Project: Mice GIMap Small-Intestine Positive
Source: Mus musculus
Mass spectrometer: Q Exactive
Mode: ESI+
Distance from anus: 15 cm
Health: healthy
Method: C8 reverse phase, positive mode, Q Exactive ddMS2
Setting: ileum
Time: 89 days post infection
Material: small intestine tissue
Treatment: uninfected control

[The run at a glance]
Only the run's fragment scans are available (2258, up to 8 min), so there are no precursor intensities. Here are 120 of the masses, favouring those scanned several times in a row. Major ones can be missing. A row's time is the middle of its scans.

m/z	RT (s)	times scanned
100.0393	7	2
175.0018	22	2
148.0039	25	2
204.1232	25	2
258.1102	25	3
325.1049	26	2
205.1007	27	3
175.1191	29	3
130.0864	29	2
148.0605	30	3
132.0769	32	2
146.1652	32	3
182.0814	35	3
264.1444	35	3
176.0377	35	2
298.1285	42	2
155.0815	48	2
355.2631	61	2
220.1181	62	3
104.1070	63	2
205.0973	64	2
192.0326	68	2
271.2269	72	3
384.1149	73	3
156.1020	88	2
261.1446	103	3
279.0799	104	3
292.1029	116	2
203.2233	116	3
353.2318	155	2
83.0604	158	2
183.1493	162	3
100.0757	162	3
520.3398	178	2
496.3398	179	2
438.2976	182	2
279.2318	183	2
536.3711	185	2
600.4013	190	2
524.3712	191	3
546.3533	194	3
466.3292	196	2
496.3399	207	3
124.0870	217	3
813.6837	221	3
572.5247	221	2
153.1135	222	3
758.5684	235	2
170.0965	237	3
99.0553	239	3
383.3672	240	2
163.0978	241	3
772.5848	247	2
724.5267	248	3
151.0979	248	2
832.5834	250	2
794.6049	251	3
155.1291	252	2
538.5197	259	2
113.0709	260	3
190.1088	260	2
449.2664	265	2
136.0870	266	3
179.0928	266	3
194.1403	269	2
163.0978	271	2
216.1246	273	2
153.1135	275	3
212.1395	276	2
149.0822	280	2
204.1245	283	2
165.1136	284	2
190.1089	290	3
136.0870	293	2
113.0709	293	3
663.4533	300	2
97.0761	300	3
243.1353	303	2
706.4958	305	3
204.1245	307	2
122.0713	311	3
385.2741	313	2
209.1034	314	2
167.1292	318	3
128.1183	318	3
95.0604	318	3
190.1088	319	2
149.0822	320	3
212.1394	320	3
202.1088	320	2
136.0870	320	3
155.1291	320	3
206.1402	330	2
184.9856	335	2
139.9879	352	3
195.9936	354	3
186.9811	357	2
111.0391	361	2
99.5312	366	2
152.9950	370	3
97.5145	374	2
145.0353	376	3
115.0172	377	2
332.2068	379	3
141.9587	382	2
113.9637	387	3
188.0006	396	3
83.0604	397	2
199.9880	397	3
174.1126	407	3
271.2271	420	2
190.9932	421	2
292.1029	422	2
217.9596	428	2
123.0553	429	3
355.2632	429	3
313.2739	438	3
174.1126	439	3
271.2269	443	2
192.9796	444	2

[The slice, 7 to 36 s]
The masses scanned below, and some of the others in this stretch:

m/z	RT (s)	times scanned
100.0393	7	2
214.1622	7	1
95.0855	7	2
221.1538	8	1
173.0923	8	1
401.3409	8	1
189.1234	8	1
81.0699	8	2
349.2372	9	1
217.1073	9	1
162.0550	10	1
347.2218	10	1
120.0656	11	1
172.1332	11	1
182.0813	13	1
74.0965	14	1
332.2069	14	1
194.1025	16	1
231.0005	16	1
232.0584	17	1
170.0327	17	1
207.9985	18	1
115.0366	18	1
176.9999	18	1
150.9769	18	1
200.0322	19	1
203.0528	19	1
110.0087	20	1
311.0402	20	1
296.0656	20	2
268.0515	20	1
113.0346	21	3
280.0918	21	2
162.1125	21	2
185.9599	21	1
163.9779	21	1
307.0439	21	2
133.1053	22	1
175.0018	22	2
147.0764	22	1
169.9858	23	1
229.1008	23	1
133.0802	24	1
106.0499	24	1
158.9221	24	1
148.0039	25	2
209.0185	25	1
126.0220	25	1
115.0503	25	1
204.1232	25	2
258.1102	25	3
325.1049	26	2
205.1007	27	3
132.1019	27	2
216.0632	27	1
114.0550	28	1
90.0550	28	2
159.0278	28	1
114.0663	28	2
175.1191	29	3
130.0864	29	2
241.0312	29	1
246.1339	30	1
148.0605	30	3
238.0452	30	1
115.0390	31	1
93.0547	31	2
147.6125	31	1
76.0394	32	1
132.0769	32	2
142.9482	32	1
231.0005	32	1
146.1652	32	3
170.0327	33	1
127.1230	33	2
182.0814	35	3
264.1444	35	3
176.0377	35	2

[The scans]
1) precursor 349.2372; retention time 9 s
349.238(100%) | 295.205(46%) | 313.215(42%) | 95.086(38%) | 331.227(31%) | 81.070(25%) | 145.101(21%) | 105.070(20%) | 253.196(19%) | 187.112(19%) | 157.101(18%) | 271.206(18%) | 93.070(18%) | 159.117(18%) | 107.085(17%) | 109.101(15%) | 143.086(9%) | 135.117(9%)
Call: [M+H]+ of C21H32O4; a weak lead is Alfadolone, CC12CC(=O)C3C(CCC4CC(O)CCC43C)C1CCC2C(=O)CO or something close to it.
Candidates for C21H32O4 [M+H]+, with the chance of each: 0.44 Alfadolone, CC12CC(=O)C3C(CCC4CC(O)CCC43C)C1CCC2C(=O)CO | 0.20 CC(=O)C1(O)CCC2C3CCC4CC(O)CCC4(C)C3C(=O)CC21C | 0.07 CC(=O)C1CCC2C3CCC4CC(O)C(O)CC4(C)C3C(=O)CC12C | 0.29 none of these
Peak assignments: 81.070 C6H9+ | 93.070 C7H9+ | 95.086 C7H11+ | 105.070 C8H9+ | 107.085 C8H11+ | 109.101 C8H13+ | 135.117 C10H15+ | 143.086 C11H11+ | 145.101 C11H13+ | 157.101 C12H13+ | 159.117 C12H15+ | 187.112 C13H15O+ | 253.196 C19H25+ | 271.206 C19H27O+ (loss of C2H6O3) | 295.205 C21H27O+ (loss of 3 H2O) | 331.227 C21H31O3+ (loss of H2O) | 349.238 C21H33O4+ (precursor)

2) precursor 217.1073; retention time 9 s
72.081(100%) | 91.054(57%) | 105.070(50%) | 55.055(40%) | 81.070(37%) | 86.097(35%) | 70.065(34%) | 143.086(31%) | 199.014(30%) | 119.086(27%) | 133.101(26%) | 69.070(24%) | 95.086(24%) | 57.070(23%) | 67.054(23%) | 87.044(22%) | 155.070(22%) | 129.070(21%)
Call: Losses from the precursor: C6H10O5 to 55.055. By mass alone: 155.070 C8H11O3+, 95.086 C7H11+, 87.044 C4H7O2+, 86.097 C5H12N+, 81.070 C6H9+, 72.081 C4H10N+, 70.065 C4H8N+, 69.070 C5H9+, 67.054 C5H7+, 57.070 C4H9+, 55.055 C4H7+. Possible markers: 86.097 (leucine or isoleucine immonium), 70.065 (proline immonium). No formula scored well. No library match.

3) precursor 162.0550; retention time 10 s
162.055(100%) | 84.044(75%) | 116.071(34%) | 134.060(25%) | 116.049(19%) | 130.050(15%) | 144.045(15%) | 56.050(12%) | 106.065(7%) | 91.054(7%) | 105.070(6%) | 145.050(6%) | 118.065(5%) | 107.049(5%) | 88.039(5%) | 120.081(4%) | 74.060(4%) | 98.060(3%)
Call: Ion C9H8NO2+, likely [M+H]+ of C9H7NO2; structure open.

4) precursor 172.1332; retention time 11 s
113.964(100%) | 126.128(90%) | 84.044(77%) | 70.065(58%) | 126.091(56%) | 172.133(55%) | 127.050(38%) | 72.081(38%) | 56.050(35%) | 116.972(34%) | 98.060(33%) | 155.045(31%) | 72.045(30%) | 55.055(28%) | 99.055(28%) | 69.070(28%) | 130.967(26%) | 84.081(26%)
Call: Composition C9H18NO2+; not identified further.
Peak assignments: 55.055 C4H7+ | 56.050 C3H6N+ | 69.070 C5H9+ | 70.065 C4H8N+ | 72.045 C3H6NO+ | 72.081 C4H10N+ | 84.044 C4H6NO+ (loss of C5H12O) | 84.081 C5H10N+ (loss of C4H8O2) | 98.060 C5H8NO+ (loss of C4H10O) | 126.091 C7H12NO+ (loss of C2H6O) | 126.128 C8H16N+ (loss of CH2O2) | 172.133 C9H18NO2+ (precursor)

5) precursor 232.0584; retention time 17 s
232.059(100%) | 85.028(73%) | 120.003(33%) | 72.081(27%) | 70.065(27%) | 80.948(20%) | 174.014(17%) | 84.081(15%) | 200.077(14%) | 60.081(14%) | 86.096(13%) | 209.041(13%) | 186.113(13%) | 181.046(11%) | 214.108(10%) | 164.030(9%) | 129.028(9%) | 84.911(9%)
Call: Ion C7H15KNO5+, likely [M+K]+ of C7H15NO5; structure open. Another ion of the same compound would help confirm this.
Peak assignments: 60.081 C3H10N+ | 70.065 C4H8N+ | 72.081 C4H10N+ | 84.081 C5H10N+ | 85.028 C4H5O2+ | 86.096 C5H12N+ | 232.059 C7H15KNO5+ (precursor)

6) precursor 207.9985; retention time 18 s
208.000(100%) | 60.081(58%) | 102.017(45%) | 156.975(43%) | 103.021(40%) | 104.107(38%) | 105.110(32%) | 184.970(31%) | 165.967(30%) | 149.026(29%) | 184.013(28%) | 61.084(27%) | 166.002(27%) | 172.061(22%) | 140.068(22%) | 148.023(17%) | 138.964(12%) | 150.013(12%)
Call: No formula scored well. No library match.

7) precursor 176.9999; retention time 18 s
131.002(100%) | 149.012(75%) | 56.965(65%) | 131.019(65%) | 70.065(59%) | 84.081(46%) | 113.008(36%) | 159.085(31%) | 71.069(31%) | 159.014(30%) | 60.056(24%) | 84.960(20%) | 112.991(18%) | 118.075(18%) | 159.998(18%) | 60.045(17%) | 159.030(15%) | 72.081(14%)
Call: No formula scored well. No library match.

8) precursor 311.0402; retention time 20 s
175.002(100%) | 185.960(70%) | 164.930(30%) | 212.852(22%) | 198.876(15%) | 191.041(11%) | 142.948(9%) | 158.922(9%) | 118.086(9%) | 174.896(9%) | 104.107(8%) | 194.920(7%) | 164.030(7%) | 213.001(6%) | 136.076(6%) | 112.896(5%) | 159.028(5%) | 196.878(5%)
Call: By mass alone: 104.107 C5H14NO+. No formula scored well. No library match.

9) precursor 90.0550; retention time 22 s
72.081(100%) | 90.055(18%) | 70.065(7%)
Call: Composition C3H8NO2+; not identified further. May be an in-source fragment. Some main peaks are unassigned, so the spectrum may be mixed.

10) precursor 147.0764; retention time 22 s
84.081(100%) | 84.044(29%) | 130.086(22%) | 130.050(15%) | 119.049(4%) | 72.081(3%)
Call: Composition C5H11N2O3+; not identified further.

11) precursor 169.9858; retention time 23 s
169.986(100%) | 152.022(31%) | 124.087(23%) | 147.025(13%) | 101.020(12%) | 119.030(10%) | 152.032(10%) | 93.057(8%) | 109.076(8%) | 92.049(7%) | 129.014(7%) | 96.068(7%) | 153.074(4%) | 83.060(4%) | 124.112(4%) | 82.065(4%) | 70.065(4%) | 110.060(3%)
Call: No formula scored well. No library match.

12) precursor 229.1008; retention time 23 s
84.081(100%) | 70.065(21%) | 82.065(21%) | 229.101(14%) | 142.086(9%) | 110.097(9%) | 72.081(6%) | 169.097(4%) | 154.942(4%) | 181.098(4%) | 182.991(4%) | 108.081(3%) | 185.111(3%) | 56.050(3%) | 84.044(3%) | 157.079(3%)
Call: Best ion formula, uncertain: C10H17N2O2S+. Another ion of the same compound would help confirm this.
Peak assignments: 70.065 C4H8N+ | 72.081 C4H10N+ | 82.065 C5H8N+ | 84.081 C5H10N+ | 110.097 C7H12N+ | 142.086 C7H12NO2+ (loss of C3H5NS) | 169.097 C8H13N2O2+ (loss of C2H4S) | 229.101 C10H17N2O2S+ (precursor)

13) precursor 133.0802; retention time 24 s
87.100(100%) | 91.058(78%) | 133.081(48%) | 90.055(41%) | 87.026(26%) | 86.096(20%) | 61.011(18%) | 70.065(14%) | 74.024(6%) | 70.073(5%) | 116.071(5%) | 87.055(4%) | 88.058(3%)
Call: Composition C4H10N3O2+; not identified further. The selected precursor is its M+1 isotope peak.

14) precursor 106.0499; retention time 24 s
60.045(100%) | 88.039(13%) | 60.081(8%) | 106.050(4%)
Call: [M+H]+ of C3H7NO3, probably SERINE, NC(CO)C(=O)O. Class: Carboxylic acids and derivatives.
Candidates for C3H7NO3 [M+H]+, with the chance of each: 0.83 SERINE, NC(CO)C(=O)O | 0.17 none of these
Peak assignments: 60.045 C2H6NO+ (loss of CH2O2) | 88.039 C3H6NO2+ (loss of H2O) | 106.050 C3H8NO3+ (precursor)

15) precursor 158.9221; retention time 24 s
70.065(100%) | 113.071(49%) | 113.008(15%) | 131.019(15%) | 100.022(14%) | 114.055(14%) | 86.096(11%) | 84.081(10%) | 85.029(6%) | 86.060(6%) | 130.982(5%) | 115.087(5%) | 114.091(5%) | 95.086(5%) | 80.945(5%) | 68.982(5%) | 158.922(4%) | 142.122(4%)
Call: No formula scored well. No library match.

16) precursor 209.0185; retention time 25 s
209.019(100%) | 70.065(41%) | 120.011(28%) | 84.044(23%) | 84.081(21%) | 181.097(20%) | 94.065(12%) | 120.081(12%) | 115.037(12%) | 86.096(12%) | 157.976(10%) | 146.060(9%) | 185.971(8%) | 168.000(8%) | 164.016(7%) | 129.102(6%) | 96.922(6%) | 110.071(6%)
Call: By mass alone: 84.044 C4H6NO+. Possible markers: 84.044 (glutamate or glutamine fragment). No formula scored well. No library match.

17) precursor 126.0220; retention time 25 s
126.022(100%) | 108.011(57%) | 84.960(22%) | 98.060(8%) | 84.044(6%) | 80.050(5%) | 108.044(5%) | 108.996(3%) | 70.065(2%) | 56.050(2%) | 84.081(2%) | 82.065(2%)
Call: Best structure, with high confidence: Taurine, NCCS(=O)(=O)O (C2H7NO3S, [M+H]+). Class: Organic sulfonic acids and derivatives.
Candidates for C2H7NO3S [M+H]+, with the chance of each: 0.97 Taurine, NCCS(=O)(=O)O | 0.03 none of these
Peak assignments: 108.011 C2H6NO2S+ (loss of H2O) | 108.996 C2H5O3S+ (loss of NH3) | 126.022 C2H8NO3S+ (precursor)

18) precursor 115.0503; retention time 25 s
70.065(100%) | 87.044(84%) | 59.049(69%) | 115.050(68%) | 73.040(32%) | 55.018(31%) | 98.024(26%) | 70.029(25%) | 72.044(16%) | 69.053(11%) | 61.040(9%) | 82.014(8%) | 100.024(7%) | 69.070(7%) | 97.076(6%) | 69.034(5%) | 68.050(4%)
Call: Ion C4H7N2O2+, likely [M+H]+ of C4H6N2O2; structure open.
Candidates for C4H6N2O2 [M+H]+, with the chance of each: 0.25 5,6-Dihydrouracil, O=C1CCNC(=O)N1 | 0.03 3-amino-5-hydroxy-3,4-dihydropyrrol-2-one, NC1CC(O)=NC1=O | 0.03 5-hydroxy-3,4-dihydro-1H-pyrimidin-2-one, O=C1NC=C(O)CN1 | 0.69 none of these
Peak assignments: 55.018 C3H3O+ (loss of CH4N2O) | 59.049 C3H7O+ (loss of CN2O) | 70.029 C3H4NO+ (loss of CH3NO) | 72.044 C3H6NO+ (loss of HNCO) | 73.040 C2H5N2O+ (loss of C2H2O) | 98.024 C4H4NO2+ (loss of NH3) | 115.050 C4H7N2O2+ (precursor)

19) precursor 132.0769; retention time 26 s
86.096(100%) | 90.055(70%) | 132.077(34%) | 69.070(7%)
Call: Composition C4H10N3O2+; not identified further.

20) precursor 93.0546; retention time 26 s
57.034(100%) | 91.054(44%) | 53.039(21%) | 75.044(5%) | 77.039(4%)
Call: [M+H]+ of C3H8O3, probably Glycerol, OCC(O)CO. Class: Organooxygen compounds.
Candidates for C3H8O3 [M+H]+, with the chance of each: 0.75 Glycerol, OCC(O)CO | 0.25 none of these
Peak assignments: 57.034 C3H5O+ (loss of 2 H2O) | 75.044 C3H7O2+ (loss of H2O)

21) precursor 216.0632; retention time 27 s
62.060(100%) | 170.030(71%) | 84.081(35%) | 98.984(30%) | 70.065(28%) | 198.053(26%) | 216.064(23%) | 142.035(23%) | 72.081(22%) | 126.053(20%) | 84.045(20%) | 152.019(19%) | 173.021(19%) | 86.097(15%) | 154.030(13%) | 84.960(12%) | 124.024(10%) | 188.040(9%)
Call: [M+H]+ of C5H14NO6P, probably glycerol-3-phosphoethanolamine, NCCOP(=O)(O)OCC(O)CO.
Candidates for C5H14NO6P [M+H]+, with the chance of each: 0.89 glycerol-3-phosphoethanolamine, NCCOP(=O)(O)OCC(O)CO | 0.11 none of these
Peak assignments: 62.060 C2H8NO+ | 70.065 C4H8N+ | 72.081 C4H10N+ | 84.045 C4H6NO+ | 84.081 C5H10N+ | 86.097 C5H12N+ | 98.984 H4O4P+ | 173.021 C3H10O6P+ (loss of C2H5N) | 198.053 C5H13NO5P+ (loss of H2O) | 216.064 C5H15NO6P+ (precursor)

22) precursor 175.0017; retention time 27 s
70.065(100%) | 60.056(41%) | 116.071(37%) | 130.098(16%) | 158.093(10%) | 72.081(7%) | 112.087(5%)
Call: No formula scored well. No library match.

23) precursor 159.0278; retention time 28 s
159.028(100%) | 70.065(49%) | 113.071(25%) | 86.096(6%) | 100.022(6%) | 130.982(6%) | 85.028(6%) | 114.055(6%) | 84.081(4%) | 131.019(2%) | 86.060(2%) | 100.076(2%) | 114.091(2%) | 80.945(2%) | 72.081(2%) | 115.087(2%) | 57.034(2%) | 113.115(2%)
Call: Best ion formula, uncertain: C5H4N4NaO+. May be an in-source fragment.

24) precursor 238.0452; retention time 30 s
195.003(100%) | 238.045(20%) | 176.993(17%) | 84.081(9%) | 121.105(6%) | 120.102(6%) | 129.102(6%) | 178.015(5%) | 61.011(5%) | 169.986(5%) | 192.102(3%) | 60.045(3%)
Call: Elutes with scan 21, and together they fit one molecule, C5H14NO6P, as [M+H]+ there and [M+Na]+ here. [M+Na]+ of C5H14NO6P; best candidate, uncertain: glycerol-3-phosphoethanolamine, NCCOP(=O)(O)OCC(O)CO.
Candidates for C5H14NO6P [M+Na]+, with the chance of each: 0.58 glycerol-3-phosphoethanolamine, NCCOP(=O)(O)OCC(O)CO | 0.42 none of these
Peak assignments: 84.081 C5H10N+ | 120.102 C5H14NO2+ | 176.993 C3H7NaO5P+ (loss of C2H7NO) | 195.003 C3H9NaO6P+ (loss of C2H5N) | 238.045 C5H14NNaO6P+ (precursor)

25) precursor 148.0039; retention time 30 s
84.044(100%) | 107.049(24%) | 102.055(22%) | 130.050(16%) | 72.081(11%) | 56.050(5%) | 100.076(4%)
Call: Comes out with scan 17, and together they fit one molecule, C2H7NO3S, as [M+H]+ there and [M+Na]+ here. The ion is then C2H7NNaO3S+.

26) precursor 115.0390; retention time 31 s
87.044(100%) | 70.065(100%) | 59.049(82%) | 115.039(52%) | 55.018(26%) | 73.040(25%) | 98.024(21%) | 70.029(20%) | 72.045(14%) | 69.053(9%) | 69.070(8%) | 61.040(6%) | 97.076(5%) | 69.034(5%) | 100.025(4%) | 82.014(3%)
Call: Losses from the precursor: CO to 87.044, C2H4O2 to 55.018. By mass alone: 87.044 C4H7O2+, 73.040 C2H5N2O+, 70.029 C3H4NO+, 69.034 C4H5O+, 59.049 C3H7O+, 55.018 C3H3O+. No formula scored well. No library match.

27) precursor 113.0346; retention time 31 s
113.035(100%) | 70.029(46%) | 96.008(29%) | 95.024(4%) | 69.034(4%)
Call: [M+H]+ of C4H4N2O2, probably Uracil, O=c1cc[nH]c(=O)[nH]1.
Candidates for C4H4N2O2 [M+H]+, with the chance of each: 0.80 Uracil, O=c1cc[nH]c(=O)[nH]1 | 0.20 none of these
Peak assignments: 70.029 C3H4NO+ (loss of HNCO) | 95.024 C4H3N2O+ (loss of H2O) | 96.008 C4H2NO2+ (loss of NH3) | 113.035 C4H5N2O2+ (precursor)

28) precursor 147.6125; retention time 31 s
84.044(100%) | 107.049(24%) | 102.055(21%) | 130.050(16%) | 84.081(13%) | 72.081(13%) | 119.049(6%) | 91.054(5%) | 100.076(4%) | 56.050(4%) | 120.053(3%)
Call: No formula scored well. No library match.

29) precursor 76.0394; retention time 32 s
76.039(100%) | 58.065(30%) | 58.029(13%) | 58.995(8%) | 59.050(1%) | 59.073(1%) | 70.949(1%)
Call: Ion C2H6NO2+, likely [M+H]+ of C2H5NO2; structure open.

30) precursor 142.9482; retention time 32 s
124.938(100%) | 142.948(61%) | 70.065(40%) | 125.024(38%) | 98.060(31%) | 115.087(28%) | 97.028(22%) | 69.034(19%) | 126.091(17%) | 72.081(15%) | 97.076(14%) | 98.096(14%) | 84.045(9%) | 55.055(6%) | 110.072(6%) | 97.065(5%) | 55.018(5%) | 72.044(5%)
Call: Losses from the precursor: H2O to 124.938. No formula scored well. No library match.

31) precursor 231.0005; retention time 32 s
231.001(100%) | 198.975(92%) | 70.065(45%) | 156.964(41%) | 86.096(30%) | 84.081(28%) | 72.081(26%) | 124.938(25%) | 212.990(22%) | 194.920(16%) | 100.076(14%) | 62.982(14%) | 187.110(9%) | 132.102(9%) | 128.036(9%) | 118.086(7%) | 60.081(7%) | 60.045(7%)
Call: Losses from the precursor: H2O to 212.990, CH4O to 198.975. No formula scored well. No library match.

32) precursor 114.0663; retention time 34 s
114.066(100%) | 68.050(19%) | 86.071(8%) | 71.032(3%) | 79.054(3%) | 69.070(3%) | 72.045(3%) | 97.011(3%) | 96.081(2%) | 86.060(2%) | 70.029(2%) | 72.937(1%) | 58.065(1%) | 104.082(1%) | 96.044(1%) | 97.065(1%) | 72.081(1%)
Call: Composition C4H8N3O+; not identified further.

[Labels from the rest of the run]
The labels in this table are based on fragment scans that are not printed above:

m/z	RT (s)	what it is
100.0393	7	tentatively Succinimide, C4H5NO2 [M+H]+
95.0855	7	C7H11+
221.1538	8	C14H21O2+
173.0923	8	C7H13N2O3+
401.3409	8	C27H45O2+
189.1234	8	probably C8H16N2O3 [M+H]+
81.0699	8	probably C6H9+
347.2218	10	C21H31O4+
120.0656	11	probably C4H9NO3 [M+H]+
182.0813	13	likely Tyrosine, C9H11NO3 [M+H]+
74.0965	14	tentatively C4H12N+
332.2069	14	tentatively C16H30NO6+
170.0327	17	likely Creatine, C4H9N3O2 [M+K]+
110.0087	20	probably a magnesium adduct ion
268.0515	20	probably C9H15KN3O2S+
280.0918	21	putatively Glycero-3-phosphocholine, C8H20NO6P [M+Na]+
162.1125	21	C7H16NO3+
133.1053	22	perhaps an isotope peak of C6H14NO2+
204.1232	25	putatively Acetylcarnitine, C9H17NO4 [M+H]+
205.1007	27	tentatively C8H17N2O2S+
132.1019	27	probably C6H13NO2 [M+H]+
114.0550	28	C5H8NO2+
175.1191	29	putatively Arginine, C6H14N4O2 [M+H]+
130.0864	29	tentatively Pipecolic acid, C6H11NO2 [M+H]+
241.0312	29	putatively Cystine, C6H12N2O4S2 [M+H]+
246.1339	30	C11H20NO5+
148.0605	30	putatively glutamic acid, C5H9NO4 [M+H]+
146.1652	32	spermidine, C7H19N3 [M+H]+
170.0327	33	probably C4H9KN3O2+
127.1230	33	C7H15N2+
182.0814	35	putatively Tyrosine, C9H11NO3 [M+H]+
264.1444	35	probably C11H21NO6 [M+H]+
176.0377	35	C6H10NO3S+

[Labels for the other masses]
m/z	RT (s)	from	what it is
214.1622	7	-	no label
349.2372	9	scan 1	tentatively Alfadolone or an isomer, C21H32O4 [M+H]+
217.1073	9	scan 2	no label
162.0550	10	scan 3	probably C9H7NO2 [M+H]+
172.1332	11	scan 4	C9H18NO2+
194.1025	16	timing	probably [M+H]+ of the molecule that gives 232.0584 (C7H15NO5)
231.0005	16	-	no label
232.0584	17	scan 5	probably C7H15NO5 [M+K]+
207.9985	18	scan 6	no label
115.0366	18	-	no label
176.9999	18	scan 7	no label
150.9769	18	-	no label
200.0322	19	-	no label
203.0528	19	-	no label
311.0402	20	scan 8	no label
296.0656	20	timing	probably [M+K]+ of the molecule that gives 280.0918 (putatively Glycero-3-phosphocholine)
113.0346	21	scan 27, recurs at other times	likely Uracil, C4H4N2O2 [M+H]+ (perhaps background, or a peak's tail)
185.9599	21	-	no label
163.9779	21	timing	probably [M+K]+ of the molecule that gives 126.0220 (Taurine)
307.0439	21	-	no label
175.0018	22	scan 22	no label
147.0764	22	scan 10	probably C5H11N2O3+
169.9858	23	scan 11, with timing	probably [M+2Na-H]+ of the molecule that gives 126.0220 (Taurine)
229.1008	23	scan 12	tentatively C10H17N2O2S+
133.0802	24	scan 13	perhaps an isotope peak of C4H10N3O2+
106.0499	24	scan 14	likely SERINE, C3H7NO3 [M+H]+
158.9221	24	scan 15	no label
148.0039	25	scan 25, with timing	probably [M+Na]+ of the molecule that gives 126.0220 (Taurine)
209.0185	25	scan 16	no label
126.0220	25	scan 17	Taurine, C2H7NO3S [M+H]+
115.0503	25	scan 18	probably C4H6N2O2 [M+H]+
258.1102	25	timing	probably [M+H]+ of the molecule that gives 280.0918 (putatively Glycero-3-phosphocholine)
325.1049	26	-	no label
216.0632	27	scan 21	likely glycerol-3-phosphoethanolamine, C5H14NO6P [M+H]+
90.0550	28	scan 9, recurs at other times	probably C3H8NO2+ (the spectrum may be mixed) (perhaps background, or a peak's tail)
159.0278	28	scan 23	tentatively C5H4N4NaO+
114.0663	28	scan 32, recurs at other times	probably C4H8N3O+ (perhaps background, or a peak's tail)
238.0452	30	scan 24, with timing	probably [M+Na]+ of the molecule that gives 216.0632 (likely glycerol-3-phosphoethanolamine)
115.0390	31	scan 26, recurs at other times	no label (perhaps background, or a peak's tail)
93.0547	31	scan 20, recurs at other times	likely Glycerol, C3H8O3 [M+H]+ (perhaps background, or a peak's tail)
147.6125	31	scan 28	no label
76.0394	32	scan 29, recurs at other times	probably C2H5NO2 [M+H]+ (perhaps background, or a peak's tail)
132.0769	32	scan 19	probably C4H10N3O2+
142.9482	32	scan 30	no label
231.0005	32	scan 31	no label

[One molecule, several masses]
- At 17 s, 2 masses probably come from one molecule, C7H15NO5: 232.0584 [M+K]+ and 194.1025 [M+H]+.
- At 21 s, 3 masses probably come from one molecule, putatively Glycero-3-phosphocholine (C8H20NO6P): 280.0918 [M+Na]+, 258.1102 [M+H]+ and 296.0656 [M+K]+.
- At 25 s, 4 masses probably come from one molecule, Taurine (C2H7NO3S): 126.0220 [M+H]+, 148.0039 [M+Na]+, 163.9779 [M+K]+ and 169.9858 [M+2Na-H]+.
- At 27 s, 2 masses probably come from one molecule, likely glycerol-3-phosphoethanolamine (C5H14NO6P): 216.0632 [M+H]+ and 238.0452 [M+Na]+.